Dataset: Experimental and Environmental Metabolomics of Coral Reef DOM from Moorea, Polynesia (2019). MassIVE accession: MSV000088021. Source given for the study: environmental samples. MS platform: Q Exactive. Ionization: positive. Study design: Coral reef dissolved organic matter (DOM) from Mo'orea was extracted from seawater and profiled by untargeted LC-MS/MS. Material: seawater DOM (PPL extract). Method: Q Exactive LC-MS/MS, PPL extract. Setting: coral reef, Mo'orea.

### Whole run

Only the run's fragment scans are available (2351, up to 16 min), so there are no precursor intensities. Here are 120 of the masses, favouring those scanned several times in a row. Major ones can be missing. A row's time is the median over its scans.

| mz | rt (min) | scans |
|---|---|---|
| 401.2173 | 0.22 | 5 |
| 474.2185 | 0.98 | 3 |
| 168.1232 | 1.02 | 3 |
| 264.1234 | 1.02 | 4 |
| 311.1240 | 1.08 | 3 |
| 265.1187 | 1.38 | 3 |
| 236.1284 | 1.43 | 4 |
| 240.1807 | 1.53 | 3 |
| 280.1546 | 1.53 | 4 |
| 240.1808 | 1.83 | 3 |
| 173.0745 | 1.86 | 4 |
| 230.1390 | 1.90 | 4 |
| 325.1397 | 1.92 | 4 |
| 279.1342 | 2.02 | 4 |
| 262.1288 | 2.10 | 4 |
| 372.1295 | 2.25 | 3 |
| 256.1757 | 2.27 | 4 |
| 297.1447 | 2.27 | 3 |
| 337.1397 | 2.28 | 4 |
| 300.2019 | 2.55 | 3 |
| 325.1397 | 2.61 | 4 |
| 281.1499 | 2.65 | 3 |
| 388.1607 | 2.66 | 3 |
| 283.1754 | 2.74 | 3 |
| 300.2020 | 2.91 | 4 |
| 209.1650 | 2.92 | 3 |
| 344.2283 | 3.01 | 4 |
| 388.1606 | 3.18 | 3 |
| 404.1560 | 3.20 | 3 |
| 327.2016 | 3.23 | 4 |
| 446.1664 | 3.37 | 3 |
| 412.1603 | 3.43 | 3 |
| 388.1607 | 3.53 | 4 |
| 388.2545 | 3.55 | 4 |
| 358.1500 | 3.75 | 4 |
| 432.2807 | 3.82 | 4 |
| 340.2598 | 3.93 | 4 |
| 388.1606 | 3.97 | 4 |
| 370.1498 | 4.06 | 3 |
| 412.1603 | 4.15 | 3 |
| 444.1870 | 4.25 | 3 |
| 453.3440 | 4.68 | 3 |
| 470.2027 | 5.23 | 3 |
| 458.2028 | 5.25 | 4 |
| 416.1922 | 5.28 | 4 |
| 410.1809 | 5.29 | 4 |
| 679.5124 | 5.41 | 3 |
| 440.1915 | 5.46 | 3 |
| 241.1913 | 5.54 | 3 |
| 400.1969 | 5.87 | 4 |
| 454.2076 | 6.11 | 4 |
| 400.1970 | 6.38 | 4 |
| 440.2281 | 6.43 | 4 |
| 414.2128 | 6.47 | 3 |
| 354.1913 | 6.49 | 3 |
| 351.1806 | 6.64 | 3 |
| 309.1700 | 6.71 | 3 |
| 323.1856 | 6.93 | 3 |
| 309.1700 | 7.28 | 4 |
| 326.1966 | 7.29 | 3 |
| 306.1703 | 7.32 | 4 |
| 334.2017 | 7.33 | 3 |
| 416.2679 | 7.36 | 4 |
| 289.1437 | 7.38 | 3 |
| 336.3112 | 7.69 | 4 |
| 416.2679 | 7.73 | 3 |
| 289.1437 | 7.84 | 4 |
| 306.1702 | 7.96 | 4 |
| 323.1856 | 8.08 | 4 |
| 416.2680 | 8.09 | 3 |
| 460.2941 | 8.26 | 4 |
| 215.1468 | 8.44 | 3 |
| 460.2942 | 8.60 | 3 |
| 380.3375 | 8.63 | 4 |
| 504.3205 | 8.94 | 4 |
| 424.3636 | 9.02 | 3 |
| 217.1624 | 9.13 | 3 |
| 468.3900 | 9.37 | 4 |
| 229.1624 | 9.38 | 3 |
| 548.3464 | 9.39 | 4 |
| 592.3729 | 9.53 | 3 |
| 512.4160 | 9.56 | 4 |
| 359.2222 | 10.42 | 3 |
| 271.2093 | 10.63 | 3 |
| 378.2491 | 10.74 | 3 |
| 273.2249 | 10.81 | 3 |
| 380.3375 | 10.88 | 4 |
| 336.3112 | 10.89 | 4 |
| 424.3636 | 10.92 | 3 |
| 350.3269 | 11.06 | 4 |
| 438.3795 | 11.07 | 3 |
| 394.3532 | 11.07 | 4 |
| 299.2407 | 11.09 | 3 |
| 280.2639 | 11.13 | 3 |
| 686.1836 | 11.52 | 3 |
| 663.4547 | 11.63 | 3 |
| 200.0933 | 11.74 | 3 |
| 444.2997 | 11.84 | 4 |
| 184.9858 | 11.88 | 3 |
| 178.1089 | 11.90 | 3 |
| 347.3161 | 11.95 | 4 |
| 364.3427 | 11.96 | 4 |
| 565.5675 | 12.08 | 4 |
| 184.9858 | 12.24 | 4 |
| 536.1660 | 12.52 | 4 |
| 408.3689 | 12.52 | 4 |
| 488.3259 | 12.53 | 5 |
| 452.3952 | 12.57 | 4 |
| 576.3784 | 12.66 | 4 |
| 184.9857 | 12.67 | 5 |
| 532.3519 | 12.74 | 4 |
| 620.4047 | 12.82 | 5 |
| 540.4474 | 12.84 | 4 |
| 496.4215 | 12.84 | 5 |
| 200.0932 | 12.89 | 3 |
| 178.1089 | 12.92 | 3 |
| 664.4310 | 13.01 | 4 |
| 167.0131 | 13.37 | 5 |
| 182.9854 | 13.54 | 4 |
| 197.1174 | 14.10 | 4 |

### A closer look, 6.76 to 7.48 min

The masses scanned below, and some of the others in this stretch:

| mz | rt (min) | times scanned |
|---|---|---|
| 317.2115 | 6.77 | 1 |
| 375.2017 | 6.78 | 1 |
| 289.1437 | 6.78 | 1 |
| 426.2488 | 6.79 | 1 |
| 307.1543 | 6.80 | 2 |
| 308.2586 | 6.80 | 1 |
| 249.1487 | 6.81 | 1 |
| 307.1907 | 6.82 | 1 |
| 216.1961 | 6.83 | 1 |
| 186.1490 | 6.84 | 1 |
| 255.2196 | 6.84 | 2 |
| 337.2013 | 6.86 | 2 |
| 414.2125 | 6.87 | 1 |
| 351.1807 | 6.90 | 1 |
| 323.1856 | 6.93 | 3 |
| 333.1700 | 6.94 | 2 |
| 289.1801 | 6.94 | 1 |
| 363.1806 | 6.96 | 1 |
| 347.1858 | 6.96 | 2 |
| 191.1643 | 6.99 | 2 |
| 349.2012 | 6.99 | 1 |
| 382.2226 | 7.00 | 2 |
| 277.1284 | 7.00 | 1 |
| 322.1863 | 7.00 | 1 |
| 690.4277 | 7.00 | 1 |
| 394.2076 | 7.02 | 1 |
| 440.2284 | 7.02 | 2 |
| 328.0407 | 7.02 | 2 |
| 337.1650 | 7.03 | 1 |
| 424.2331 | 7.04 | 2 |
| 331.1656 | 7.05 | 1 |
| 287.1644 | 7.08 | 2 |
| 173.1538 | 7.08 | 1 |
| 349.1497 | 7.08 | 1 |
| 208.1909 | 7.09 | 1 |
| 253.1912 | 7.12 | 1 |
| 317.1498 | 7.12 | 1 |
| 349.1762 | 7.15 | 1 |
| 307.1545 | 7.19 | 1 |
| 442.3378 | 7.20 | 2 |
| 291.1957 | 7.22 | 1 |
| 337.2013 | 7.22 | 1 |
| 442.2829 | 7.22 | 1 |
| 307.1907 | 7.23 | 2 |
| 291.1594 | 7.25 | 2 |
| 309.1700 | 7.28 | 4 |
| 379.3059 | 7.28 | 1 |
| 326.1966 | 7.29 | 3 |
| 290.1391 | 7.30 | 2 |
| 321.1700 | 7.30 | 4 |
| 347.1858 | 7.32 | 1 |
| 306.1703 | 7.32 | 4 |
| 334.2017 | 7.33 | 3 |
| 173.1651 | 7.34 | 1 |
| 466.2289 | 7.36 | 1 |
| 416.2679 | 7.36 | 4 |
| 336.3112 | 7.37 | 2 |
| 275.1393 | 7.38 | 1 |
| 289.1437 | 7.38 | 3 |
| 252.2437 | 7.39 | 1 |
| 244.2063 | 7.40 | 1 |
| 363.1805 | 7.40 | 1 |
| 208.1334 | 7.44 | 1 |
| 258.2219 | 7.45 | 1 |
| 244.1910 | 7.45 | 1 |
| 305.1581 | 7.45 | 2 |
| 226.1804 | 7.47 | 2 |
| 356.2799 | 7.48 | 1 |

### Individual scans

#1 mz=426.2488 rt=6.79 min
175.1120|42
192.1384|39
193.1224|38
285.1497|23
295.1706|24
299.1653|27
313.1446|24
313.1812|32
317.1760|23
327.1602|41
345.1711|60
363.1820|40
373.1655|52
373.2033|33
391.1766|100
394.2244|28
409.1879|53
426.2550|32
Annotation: Tentative composition C22H36NO7+. (p = 0.89).
Fragment ions:
  175.1120 C12H15O+
  192.1384 C12H18NO+
  193.1224 C12H17O2+
  295.1706 C20H23O2+
  299.1653 C19H23O3+
  313.1446 C19H21O4+
  313.1812 C20H25O3+
  317.1760 C19H25O4+
  327.1602 C20H23O4+
  345.1711 C20H25O5+

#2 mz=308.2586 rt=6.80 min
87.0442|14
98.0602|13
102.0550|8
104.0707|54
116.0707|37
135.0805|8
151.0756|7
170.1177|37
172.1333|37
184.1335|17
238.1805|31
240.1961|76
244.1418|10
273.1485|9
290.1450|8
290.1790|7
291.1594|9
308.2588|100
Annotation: Tentative composition C19H34NO2+. (p = 0.80).
Fragment ions:
  87.0442 C4H7O2+
  98.0602 C5H8NO+
  102.0550 C4H8NO2+
  104.0707 C4H10NO2+
  116.0707 C5H10NO2+ loss of C14H24
  135.0805 C9H11O+ loss of C10H23NO
  151.0756 C9H11O2+ loss of C10H23N
  170.1177 C9H16NO2+ loss of C10H18
  172.1333 C9H18NO2+ loss of C10H16
  184.1335 C10H18NO2+ loss of C9H16
  238.1805 C14H24NO2+ loss of C5H10
  240.1961 C14H26NO2+ loss of C5H8
  308.2588 C19H34NO2+ (precursor)

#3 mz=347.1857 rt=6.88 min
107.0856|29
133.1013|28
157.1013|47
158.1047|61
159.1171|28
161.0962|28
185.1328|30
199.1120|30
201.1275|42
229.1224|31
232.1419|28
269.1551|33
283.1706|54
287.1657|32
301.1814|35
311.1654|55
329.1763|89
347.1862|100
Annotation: The ion is C20H27O5+. (p = 1.00).
Fragment ions:
  107.0856 C8H11+
  133.1013 C10H13+
  157.1013 C12H13+ loss of C8H14O5
  159.1171 C12H15+ loss of C8H12O5
  161.0962 C11H13O+ loss of C9H14O4
  185.1328 C14H17+ loss of C6H10O5
  199.1120 C14H15O+ loss of C6H12O4
  201.1275 C14H17O+ loss of C6H10O4
  229.1224 C15H17O2+ loss of C5H10O3
  311.1654 C20H23O3+ loss of 2 H2O
  347.1862 C20H27O5+ (precursor)

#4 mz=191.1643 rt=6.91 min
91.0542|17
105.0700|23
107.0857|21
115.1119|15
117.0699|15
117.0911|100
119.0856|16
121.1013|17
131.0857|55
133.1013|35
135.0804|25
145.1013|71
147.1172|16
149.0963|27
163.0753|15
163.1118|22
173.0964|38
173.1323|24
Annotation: C10H23O3+; most likely C10H22O3 as [M+H]+. No structure assigned.

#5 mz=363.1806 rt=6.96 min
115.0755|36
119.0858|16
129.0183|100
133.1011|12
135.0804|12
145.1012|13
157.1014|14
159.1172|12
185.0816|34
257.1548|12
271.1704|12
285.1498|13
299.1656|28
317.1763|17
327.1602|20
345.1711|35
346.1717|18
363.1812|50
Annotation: C20H27O6+; most likely C20H26O6 as [M+H]+. No structure assigned. (p = 0.83).
Fragment ions:
  115.0755 C6H11O2+
  119.0858 C9H11+
  129.0183 C5H5O4+
  133.1011 C10H13+
  135.0804 C9H11O+
  145.1012 C11H13+
  157.1014 C12H13+
  159.1172 C12H15+
  185.0816 C9H13O4+ loss of C11H14O2
  257.1548 C17H21O2+ loss of C3H6O4
  271.1704 C18H23O2+ loss of C2H4O4
  285.1498 C18H21O3+ loss of C2H6O3
  327.1602 C20H23O4+ loss of 2 H2O
  345.1711 C20H25O5+ loss of H2O
  363.1812 C20H27O6+ (precursor)

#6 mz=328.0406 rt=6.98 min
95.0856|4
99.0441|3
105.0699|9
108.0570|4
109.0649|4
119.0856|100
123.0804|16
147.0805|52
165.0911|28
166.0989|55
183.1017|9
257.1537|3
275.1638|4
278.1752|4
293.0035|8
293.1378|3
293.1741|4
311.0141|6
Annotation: Fragments with one fitting formula: 123.0804 C8H11O+, 119.0856 C9H11+, 105.0699 C8H9+. Ranked ion formulas (unconfirmed): C14H15ClNO4S+, score 0.37. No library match.

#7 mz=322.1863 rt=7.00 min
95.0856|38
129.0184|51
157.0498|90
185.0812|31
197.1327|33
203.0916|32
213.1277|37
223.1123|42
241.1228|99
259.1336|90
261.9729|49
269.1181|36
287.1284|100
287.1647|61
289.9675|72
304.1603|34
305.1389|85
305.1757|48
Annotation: The ion is C14H28NO7+. This scan alone may not settle the call. Much of the strong signal is not assigned to this ion.

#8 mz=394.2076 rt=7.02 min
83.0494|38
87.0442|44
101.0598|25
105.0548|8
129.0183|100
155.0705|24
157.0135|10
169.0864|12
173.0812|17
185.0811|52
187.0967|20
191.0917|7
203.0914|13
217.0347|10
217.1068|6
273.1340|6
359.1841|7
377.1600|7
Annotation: [M+NH4]+ of C17H28O9; a weak lead is CCCCOC(=O)CC(O)(CC(=O)OCC(=O)OC)C(=O)OCCCC or something close to it. (p = 0.51).
Fragment ions:
  83.0494 C5H7O+
  87.0442 C4H7O2+
  101.0598 C5H9O2+
  105.0548 C4H9O3+
  129.0183 C5H5O4+
  155.0705 C8H11O3+
  157.0135 C6H5O5+
  169.0864 C9H13O3+
  173.0812 C8H13O4+
  185.0811 C9H13O4+
  187.0967 C9H15O4+
  191.0917 C8H15O5+
  203.0914 C9H15O5+ loss of C8H17NO4
  217.1068 C10H17O5+ loss of C7H15NO4
  273.1340 C13H21O6+ loss of C4H11NO3

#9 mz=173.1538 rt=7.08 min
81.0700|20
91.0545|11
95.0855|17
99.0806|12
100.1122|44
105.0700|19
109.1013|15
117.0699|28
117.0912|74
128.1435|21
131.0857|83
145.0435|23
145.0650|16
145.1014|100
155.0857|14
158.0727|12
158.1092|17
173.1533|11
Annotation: C10H21O2+; most likely C10H20O2 as [M+H]+. No structure assigned.

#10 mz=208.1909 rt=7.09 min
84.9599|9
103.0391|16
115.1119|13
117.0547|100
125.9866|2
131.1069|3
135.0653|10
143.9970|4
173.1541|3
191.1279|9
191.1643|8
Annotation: C10H26NO3+; most likely C10H22O3 as [M+NH4]+. No structure assigned. Much of the strong signal is not assigned to this ion.

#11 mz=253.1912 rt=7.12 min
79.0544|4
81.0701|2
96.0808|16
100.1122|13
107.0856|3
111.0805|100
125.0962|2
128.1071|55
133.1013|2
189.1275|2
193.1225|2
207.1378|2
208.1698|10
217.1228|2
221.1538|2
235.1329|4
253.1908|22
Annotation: C14H25N2O2+; most likely C14H24N2O2 as [M+H]+. No structure assigned. (p = 0.70).
Fragment ions:
  96.0808 C6H10N+ loss of C8H15NO2
  100.1122 C6H14N+ loss of C8H11NO2
  111.0805 C7H11O+ loss of C7H14N2O
  128.1071 C7H14NO+ loss of C7H11NO
  208.1698 C13H22NO+ loss of CH3NO
  253.1908 C14H25N2O2+ (precursor)

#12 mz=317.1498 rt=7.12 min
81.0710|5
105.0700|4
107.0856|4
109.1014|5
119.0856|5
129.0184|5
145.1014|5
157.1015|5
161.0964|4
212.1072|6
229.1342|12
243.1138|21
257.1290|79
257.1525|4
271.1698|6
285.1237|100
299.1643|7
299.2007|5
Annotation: C17H21N2O4+; most likely C17H20N2O4 as [M+H]+. No structure assigned. (p = 0.82).
Fragment ions:
  105.0700 C8H9+
  107.0856 C8H11+
  109.1014 C8H13+
  119.0856 C9H11+ loss of C8H10N2O4
  129.0184 C5H5O4+ loss of C12H16N2
  145.1014 C11H13+ loss of C6H8N2O4
  157.1015 C12H13+ loss of C5H8N2O4
  161.0964 C11H13O+ loss of C6H8N2O3
  212.1072 C14H14NO+ loss of C3H7NO3
  229.1342 C14H17N2O+ loss of C3H4O3
  243.1138 C14H15N2O2+ loss of C3H6O2
  257.1290 C15H17N2O2+ loss of C2H4O2
  285.1237 C16H17N2O3+ loss of CH4O

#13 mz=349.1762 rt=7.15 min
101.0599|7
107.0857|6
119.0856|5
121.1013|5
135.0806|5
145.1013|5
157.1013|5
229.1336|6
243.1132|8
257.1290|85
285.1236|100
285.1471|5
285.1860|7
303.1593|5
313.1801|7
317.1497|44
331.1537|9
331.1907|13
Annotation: C18H25N2O5+; most likely C18H24N2O5 as [M+H]+. No structure assigned. (p = 0.89).
Fragment ions:
  101.0599 C5H9O2+
  107.0857 C8H11+
  119.0856 C9H11+
  121.1013 C9H13+
  135.0806 C9H11O+
  145.1013 C11H13+
  157.1013 C12H13+ loss of C6H12N2O5
  229.1336 C14H17N2O+ loss of C4H8O4
  243.1132 C14H15N2O2+ loss of C4H10O3
  257.1290 C15H17N2O2+ loss of C3H8O3
  285.1236 C16H17N2O3+
  317.1497 C17H21N2O4+ loss of CH4O

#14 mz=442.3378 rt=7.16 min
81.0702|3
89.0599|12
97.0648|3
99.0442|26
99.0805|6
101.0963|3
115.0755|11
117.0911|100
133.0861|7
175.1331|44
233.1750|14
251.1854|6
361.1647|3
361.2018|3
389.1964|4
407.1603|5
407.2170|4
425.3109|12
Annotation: [M+NH4]+ of C21H44O8, probably PPG (7), CC(O)COC(C)COC(C)COC(C)COC(C)COC(C)COC(C)CO. (p = 0.72). Class: Organooxygen compounds.
Candidates for C21H44O8 [M+NH4]+, with the chance of each:
  PPG (7), CC(O)COC(C)COC(C)COC(C)COC(C)COC(C)COC(C)CO 0.72
  CC(O)COCC(C)OCC(C)OCC(C)OCC(C)OCC(C)OCC(C)O 0.04
  something else 0.24
Fragment ions:
  89.0599 C4H9O2+ (piece *COC(C)CO)
  99.0442 C5H7O2+
  99.0805 C6H11O+
  115.0755 C6H11O2+
  117.0911 C6H13O2+
  133.0861 C6H13O3+
  175.1331 C9H19O3+
  233.1750 C12H25O4+
  251.1854 C12H27O5+ loss of C9H21NO3
  425.3109 C21H45O8+ loss of NH3

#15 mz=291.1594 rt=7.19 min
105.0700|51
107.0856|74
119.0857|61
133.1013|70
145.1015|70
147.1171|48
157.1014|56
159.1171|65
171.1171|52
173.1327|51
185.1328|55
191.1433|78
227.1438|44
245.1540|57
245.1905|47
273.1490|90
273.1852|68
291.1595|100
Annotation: The ion is C17H23O4+. (p = 0.99).
Fragment ions:
  105.0700 C8H9+ loss of C9H14O4
  107.0856 C8H11+ loss of C9H12O4
  119.0857 C9H11+ loss of C8H12O4
  133.1013 C10H13+ loss of C7H10O4
  145.1015 C11H13+ loss of C6H10O4
  147.1171 C11H15+ loss of C6H8O4
  157.1014 C12H13+ loss of C5H10O4
  159.1171 C12H15+ loss of C5H8O4
  171.1171 C13H15+ loss of C4H8O4
  173.1327 C13H17+ loss of C4H6O4
  185.1328 C14H17+ loss of C3H6O4
  191.1433 C13H19O+ loss of C4H4O3
  227.1438 C16H19O+ loss of CH2O2 + H2O
  245.1540 C16H21O2+ loss of CH2O2
  273.1490 C17H21O3+ loss of H2O
  291.1595 C17H23O4+ (precursor)

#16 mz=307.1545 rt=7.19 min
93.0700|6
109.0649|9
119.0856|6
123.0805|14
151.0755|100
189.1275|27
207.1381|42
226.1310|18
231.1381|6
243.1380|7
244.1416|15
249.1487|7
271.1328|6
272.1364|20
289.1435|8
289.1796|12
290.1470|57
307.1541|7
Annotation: C17H23O5+; most likely C17H22O5 as [M+H]+. No structure assigned. (p = 0.77).
Candidates for C17H22O5 [M+H]+, with the chance of each:
  Tenulin, CC1CC2OC(=O)C3(C)C2C(OC3(C)O)C2(C)C(=O)C=CC12 0.07
  CC12C(=O)OC3CC4C(=O)CCCC4C4(CCC1(O)OC4)C32 0.03
  something else 0.90
Fragment ions:
  93.0700 C7H9+
  109.0649 C7H9O+ loss of C10H14O4
  119.0856 C9H11+ loss of C8H12O5
  123.0805 C8H11O+ loss of C9H12O4
  151.0755 C9H11O2+ loss of C8H12O3
  189.1275 C13H17O+ loss of C4H6O4
  207.1381 C13H19O2+ loss of C4H4O3
  231.1381 C15H19O2+ loss of C2H4O3
  243.1380 C16H19O2+ loss of CH2O2 + H2O
  249.1487 C15H21O3+ loss of C2H2O2
  271.1328 C17H19O3+ loss of 2 H2O
  289.1435 C17H21O4+ loss of H2O
  307.1541 C17H23O5+ (precursor)

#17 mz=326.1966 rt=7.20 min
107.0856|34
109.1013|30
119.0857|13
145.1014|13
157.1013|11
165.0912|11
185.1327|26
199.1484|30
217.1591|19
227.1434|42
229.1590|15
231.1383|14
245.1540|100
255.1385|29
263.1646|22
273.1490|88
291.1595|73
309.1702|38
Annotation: C17H28NO5+; most likely C17H24O5 as [M+NH4]+. No structure assigned. (p = 0.97).
Fragment ions:
  107.0856 C8H11+
  109.1013 C8H13+
  119.0857 C9H11+
  145.1014 C11H13+ loss of C6H15NO5
  157.1013 C12H13+
  165.0912 C10H13O2+ loss of C7H15NO3
  185.1327 C14H17+
  199.1484 C15H19+
  217.1591 C15H21O+ loss of C2H7NO4
  227.1434 C16H19O+
  229.1590 C16H21O+
  231.1383 C15H19O2+
  245.1540 C16H21O2+
  255.1385 C17H19O2+
  263.1646 C16H23O3+ loss of CH5NO2
  273.1490 C17H21O3+ loss of 2 H2O + NH3
  291.1595 C17H23O4+ loss of H2O + NH3
  309.1702 C17H25O5+ loss of NH3

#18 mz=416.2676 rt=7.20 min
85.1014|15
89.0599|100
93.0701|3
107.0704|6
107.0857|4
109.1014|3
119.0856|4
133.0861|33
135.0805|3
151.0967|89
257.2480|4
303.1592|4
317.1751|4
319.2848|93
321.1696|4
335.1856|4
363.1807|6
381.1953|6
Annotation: [M+NH4]+ of C18H38O7S; a weak lead is 2-[2-(2-dodecoxyethoxy)ethoxy]ethyl hydrogen sulfate, CCCCCCCCCCCCOCCOCCOCCOS(=O)(=O)O or something close to it. (p = 0.52).
Candidates for C18H38O7S [M+NH4]+, with the chance of each:
  2-[2-(2-dodecoxyethoxy)ethoxy]ethyl hydrogen sulfate, CCCCCCCCCCCCOCCOCCOCCOS(=O)(=O)O 0.47
  something else 0.53
Fragment ions:
  85.1014 C6H13+
  89.0599 C4H9O2+
  107.0704 C4H11O3+
  133.0861 C6H13O3+
  151.0967 C6H15O4+
  257.2480 C16H33O2+
  319.2848 C18H39O4+ loss of H3NO3S

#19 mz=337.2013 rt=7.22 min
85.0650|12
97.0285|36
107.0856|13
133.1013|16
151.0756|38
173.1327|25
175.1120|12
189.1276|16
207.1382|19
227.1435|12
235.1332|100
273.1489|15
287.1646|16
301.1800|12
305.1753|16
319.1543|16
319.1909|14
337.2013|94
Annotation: The ion is C19H29O5+. (p = 1.00).
Fragment ions:
  85.0650 C5H9O+
  97.0285 C5H5O2+
  107.0856 C8H11+
  133.1013 C10H13+
  151.0756 C9H11O2+ loss of C10H18O3
  173.1327 C13H17+ loss of C6H12O5
  175.1120 C12H15O+ loss of C7H14O4
  189.1276 C13H17O+ loss of C6H12O4
  207.1382 C13H19O2+ loss of C6H10O3
  227.1435 C16H19O+
  235.1332 C14H19O3+ loss of C5H10O2
  273.1489 C17H21O3+
  287.1646 C18H23O3+
  301.1800 C19H25O3+ loss of 2 H2O
  305.1753 C18H25O4+ loss of CH4O
  319.1909 C19H27O4+ loss of H2O
  337.2013 C19H29O5+ (precursor)

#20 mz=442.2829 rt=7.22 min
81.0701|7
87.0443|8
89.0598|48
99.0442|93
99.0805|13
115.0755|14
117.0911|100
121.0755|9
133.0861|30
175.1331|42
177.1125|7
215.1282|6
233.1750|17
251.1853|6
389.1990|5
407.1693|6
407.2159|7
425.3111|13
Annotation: Fragments with one fitting formula: 133.0861 C6H13O3+, 117.0911 C6H13O2+, 115.0755 C6H11O2+, 99.0805 C6H11O+, 99.0442 C5H7O2+, 89.0598 C4H9O2+, 87.0443 C4H7O2+, 81.0701 C6H9+. No confident formula. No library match.

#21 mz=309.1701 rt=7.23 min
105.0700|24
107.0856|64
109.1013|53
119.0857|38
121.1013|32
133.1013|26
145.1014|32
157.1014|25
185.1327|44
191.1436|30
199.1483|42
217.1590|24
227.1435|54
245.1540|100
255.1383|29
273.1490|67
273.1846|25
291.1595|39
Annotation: Appears at about the same time as scan 17, and together they fit one molecule, C17H24O5, as [M+NH4]+ there and [M+H]+ here. So this ion is probably C17H25O5+.
Fragment ions:
  105.0700 C8H9+
  107.0856 C8H11+
  109.1013 C8H13+
  119.0857 C9H11+ loss of C8H14O5
  121.1013 C9H13+ loss of C8H12O5
  133.1013 C10H13+ loss of C7H12O5
  145.1014 C11H13+ loss of C6H12O5
  157.1014 C12H13+ loss of C5H12O5
  191.1436 C13H19O+ loss of C4H6O4
  217.1590 C15H21O+ loss of C2H4O4
  227.1435 C16H19O+
  245.1540 C16H21O2+ loss of CH2O2 + H2O
  255.1383 C17H19O2+ loss of 3 H2O
  273.1490 C17H21O3+ loss of 2 H2O
  291.1595 C17H23O4+ loss of H2O

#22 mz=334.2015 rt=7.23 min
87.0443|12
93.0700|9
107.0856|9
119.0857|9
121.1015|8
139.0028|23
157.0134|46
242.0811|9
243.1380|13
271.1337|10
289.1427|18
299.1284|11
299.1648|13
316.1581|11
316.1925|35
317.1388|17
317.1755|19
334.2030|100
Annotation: C19H28NO4+; most likely C19H24O4 as [M+NH4]+. No structure assigned. (p = 0.86).
Fragment ions:
  87.0443 C4H7O2+
  93.0700 C7H9+
  107.0856 C8H11+
  119.0857 C9H11+
  121.1015 C9H13+
  243.1380 C16H19O2+ loss of C3H9NO2
  271.1337 C17H19O3+
  289.1427 C17H21O4+ loss of C2H7N
  299.1648 C19H23O3+ loss of H2O + NH3
  317.1755 C19H25O4+ loss of NH3
  334.2030 C19H28NO4+ (precursor)

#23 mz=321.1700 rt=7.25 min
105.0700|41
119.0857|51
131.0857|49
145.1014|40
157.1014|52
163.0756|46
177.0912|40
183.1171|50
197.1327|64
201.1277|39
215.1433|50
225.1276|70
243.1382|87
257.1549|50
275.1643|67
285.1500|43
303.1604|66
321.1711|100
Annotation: The ion is C18H25O5+. (p = 1.00).
Fragment ions:
  105.0700 C8H9+
  119.0857 C9H11+
  131.0857 C10H11+ loss of C8H14O5
  145.1014 C11H13+ loss of C7H12O5
  157.1014 C12H13+ loss of C6H12O5
  163.0756 C10H11O2+ loss of C8H14O3
  177.0912 C11H13O2+ loss of C7H12O3
  183.1171 C14H15+ loss of C4H10O5
  197.1327 C15H17+ loss of C3H8O5
  201.1277 C14H17O+ loss of C4H8O4
  215.1433 C15H19O+ loss of C3H6O4
  225.1276 C16H17O+
  243.1382 C16H19O2+ loss of C2H6O3
  257.1549 C17H21O2+ loss of CH2O2 + H2O
  275.1643 C17H23O3+ loss of CH2O2
  303.1604 C18H23O4+ loss of H2O
  321.1711 C18H25O5+ (precursor)

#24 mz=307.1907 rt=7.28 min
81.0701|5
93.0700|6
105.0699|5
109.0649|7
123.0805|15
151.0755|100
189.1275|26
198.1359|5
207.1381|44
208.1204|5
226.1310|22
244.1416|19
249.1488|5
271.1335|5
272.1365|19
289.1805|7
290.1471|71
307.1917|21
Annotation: The ion is C18H27O4+. This scan alone may not settle the call. (p = 0.98).
Fragment ions:
  81.0701 C6H9+
  93.0700 C7H9+
  105.0699 C8H9+
  109.0649 C7H9O+ loss of C11H18O3
  123.0805 C8H11O+ loss of C10H16O3
  151.0755 C9H11O2+ loss of C9H16O2
  189.1275 C13H17O+ loss of C5H10O3
  207.1381 C13H19O2+ loss of C5H8O2
  249.1488 C15H21O3+ loss of C3H6O
  289.1805 C18H25O3+ loss of H2O
  307.1917 C18H27O4+ (precursor)

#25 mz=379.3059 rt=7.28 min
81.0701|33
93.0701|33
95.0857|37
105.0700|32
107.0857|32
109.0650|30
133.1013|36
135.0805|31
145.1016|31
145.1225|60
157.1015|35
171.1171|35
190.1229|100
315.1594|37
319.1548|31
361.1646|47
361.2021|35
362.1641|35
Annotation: Tentative composition C20H43O6+. The call may need more than this one scan. (p = 0.67).
Fragment ions:
  81.0701 C6H9+
  93.0701 C7H9+
  95.0857 C7H11+
  105.0700 C8H9+
  107.0857 C8H11+
  109.0650 C7H9O+
  133.1013 C10H13+
  135.0805 C9H11O+
  145.1016 C11H13+
  145.1225 C8H17O2+
  157.1015 C12H13+
  171.1171 C13H15+

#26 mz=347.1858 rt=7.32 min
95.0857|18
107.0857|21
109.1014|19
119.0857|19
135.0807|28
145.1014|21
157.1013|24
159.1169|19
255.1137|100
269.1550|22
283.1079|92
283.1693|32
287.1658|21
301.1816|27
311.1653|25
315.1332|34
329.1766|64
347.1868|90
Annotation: The ion is C20H27O5+. (p = 0.97).
Fragment ions:
  95.0857 C7H11+
  107.0857 C8H11+
  109.1014 C8H13+
  119.0857 C9H11+
  135.0807 C9H11O+
  145.1014 C11H13+
  157.1013 C12H13+ loss of C8H14O5
  159.1169 C12H15+ loss of C8H12O5
  283.1693 C19H23O2+ loss of CH2O2 + H2O
  311.1653 C20H23O3+ loss of 2 H2O
  347.1868 C20H27O5+ (precursor)

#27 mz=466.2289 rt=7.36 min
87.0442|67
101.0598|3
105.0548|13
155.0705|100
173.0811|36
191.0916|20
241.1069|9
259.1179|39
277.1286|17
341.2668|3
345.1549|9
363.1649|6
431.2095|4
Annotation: [M+NH4]+ of C20H32O11, probably CC(O)CC(=O)OC(C)CC(=O)OC(C)CC(=O)OC(C)CC(=O)OC(C)CC(=O)O. (p = 0.74).
Candidates for C20H32O11 [M+NH4]+, with the chance of each:
  CC(O)CC(=O)OC(C)CC(=O)OC(C)CC(=O)OC(C)CC(=O)OC(C)CC(=O)O 0.74
  something else 0.26
Fragment ions:
  87.0442 C4H7O2+
  105.0548 C4H9O3+
  155.0705 C8H11O3+
  173.0811 C8H13O4+
  191.0916 C8H15O5+
  241.1069 C12H17O5+
  259.1179 C12H19O6+
  277.1286 C12H21O7+ loss of C8H15NO4
  345.1549 C16H25O8+ loss of C4H11NO3
  363.1649 C16H27O9+ loss of C4H9NO2

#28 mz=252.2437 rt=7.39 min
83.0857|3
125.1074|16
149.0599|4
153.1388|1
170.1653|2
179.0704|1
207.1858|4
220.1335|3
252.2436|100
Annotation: C15H30N3+; most likely C15H29N3 as [M+H]+. No structure assigned. (p = 0.81).
Candidates for C15H29N3 [M+H]+, with the chance of each:
  2,3-dicyclohexyl-1,1-dimethylguanidine, CN(C)C(=NC1CCCCC1)NC1CCCCC1 0.46
  something else 0.54
Fragment ions:
  83.0857 C6H11+ loss of C9H19N3
  125.1074 C7H13N2+ loss of C8H17N
  153.1388 C9H17N2+ loss of C6H13N
  170.1653 C9H20N3+ loss of C6H10
  207.1858 C13H23N2+ loss of C2H7N
  252.2436 C15H30N3+ (precursor)

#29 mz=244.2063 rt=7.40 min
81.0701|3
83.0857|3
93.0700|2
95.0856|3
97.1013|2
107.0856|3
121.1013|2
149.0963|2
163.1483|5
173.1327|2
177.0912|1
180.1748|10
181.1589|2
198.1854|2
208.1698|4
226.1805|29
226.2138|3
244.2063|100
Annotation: The ion is C17H26N+. This scan alone may not settle the call.

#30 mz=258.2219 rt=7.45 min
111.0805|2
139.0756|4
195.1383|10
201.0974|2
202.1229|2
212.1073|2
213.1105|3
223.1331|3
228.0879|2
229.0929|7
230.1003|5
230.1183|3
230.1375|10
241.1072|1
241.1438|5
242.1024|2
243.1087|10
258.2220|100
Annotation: No confident formula. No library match.

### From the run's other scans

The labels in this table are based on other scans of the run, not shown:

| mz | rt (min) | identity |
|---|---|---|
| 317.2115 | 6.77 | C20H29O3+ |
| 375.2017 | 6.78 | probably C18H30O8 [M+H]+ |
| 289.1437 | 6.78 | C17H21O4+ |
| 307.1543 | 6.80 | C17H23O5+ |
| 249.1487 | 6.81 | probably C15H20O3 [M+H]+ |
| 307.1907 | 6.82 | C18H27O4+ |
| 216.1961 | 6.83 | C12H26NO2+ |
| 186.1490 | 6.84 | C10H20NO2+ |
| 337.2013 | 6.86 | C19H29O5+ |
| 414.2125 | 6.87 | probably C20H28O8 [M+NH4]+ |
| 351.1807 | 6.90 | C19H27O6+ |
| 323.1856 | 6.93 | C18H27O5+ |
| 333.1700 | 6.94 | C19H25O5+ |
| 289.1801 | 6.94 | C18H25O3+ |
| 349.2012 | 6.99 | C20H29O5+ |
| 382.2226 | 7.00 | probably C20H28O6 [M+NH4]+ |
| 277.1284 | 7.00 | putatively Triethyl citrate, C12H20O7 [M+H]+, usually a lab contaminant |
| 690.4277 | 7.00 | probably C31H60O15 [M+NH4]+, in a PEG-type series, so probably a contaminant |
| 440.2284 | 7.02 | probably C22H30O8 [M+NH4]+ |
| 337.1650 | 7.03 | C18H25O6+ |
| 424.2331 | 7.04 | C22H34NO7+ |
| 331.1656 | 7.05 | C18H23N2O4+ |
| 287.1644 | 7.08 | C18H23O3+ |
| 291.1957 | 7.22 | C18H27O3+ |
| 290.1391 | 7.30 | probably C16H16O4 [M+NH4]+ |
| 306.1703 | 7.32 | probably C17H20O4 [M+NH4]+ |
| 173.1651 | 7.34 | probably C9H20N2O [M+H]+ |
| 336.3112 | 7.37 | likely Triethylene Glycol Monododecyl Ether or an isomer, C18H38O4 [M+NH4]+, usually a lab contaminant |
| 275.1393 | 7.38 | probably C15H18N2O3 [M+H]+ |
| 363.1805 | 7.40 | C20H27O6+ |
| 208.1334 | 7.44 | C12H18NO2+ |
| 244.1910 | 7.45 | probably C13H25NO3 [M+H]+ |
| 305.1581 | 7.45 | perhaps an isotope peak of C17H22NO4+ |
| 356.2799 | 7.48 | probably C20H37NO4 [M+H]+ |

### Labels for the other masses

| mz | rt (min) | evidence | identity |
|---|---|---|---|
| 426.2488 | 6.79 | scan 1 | tentatively C22H36NO7+ |
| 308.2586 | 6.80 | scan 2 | tentatively C19H34NO2+ |
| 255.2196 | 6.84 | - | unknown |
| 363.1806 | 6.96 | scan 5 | probably C20H26O6 [M+H]+ |
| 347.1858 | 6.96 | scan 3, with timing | probably [M+H-H2O]+ of the molecule that gives 382.2226 (C20H28O6) |
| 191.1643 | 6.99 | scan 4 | probably C10H22O3 [M+H]+ |
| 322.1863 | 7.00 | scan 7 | probably C14H28NO7+ (the spectrum may be mixed) |
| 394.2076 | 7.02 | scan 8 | tentatively CCCCOC(=O)CC(O)(CC(=O)OCC(=O)OC)C(=O)OCCCC or an isomer, C17H28O9 [M+NH4]+ |
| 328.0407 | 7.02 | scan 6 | unknown |
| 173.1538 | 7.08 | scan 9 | probably C10H20O2 [M+H]+ |
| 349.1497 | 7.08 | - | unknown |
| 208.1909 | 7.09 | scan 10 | probably C10H22O3 [M+NH4]+ (the spectrum may be mixed) |
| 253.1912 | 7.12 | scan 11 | probably C14H24N2O2 [M+H]+ |
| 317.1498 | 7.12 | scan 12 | probably C17H20N2O4 [M+H]+ |
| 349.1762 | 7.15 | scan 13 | probably C18H24N2O5 [M+H]+ |
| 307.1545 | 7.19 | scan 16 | probably C17H22O5 [M+H]+ |
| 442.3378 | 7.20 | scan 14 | likely PPG (7), C21H44O8 [M+NH4]+, usually a lab contaminant |
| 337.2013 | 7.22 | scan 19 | C19H29O5+ |
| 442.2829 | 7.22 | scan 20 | unknown |
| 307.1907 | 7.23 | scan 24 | probably C18H27O4+ |
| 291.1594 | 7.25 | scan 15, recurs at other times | C17H23O4+ (perhaps background, or a peak's tail) |
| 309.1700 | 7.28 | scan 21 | probably C17H24O5 [M+H]+ |
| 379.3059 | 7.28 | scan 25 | tentatively C20H43O6+ |
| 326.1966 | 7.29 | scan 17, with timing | probably [M+NH4]+ of the molecule that gives 309.1700 (C17H24O5) |
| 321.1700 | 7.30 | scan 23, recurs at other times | C18H25O5+ (perhaps background, or a peak's tail) |
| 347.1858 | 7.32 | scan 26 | C20H27O5+ |
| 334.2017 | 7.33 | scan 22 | probably C19H24O4 [M+NH4]+ |
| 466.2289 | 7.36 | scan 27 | likely CC(O)CC(=O)OC(C)CC(=O)OC(C)CC(=O)OC(C)CC(=O)OC(C)CC(=O)O, C20H32O11 [M+NH4]+ |
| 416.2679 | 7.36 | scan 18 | tentatively 2-[2-(2-dodecoxyethoxy)ethoxy]ethyl hydrogen sulfate or an isomer, C18H38O7S [M+NH4]+, usually a lab contaminant |
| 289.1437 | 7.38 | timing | probably [M+H]+ of the molecule that gives 306.1703 (C17H20O4) |
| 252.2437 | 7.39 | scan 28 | probably C15H29N3 [M+H]+ |
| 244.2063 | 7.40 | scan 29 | probably C17H26N+ |
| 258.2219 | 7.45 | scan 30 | unknown |
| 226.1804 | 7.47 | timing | probably [M+H-H2O]+ of the molecule that gives 244.1910 (C13H25NO3) |

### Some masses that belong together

- At 7.00 min, 2 masses probably come from one molecule, C20H28O6: 382.2226 [M+NH4]+ and 347.1858 [M+H-H2O]+.
- At 7.28 min, 2 masses probably come from one molecule, C17H24O5: 309.1700 [M+H]+ and 326.1966 [M+NH4]+.
- At 7.32 min, 2 masses probably come from one molecule, C17H20O4: 306.1703 [M+NH4]+ and 289.1437 [M+H]+.
- At 7.45 min, 2 masses probably come from one molecule, C13H25NO3: 244.1910 [M+H]+ and 226.1804 [M+H-H2O]+.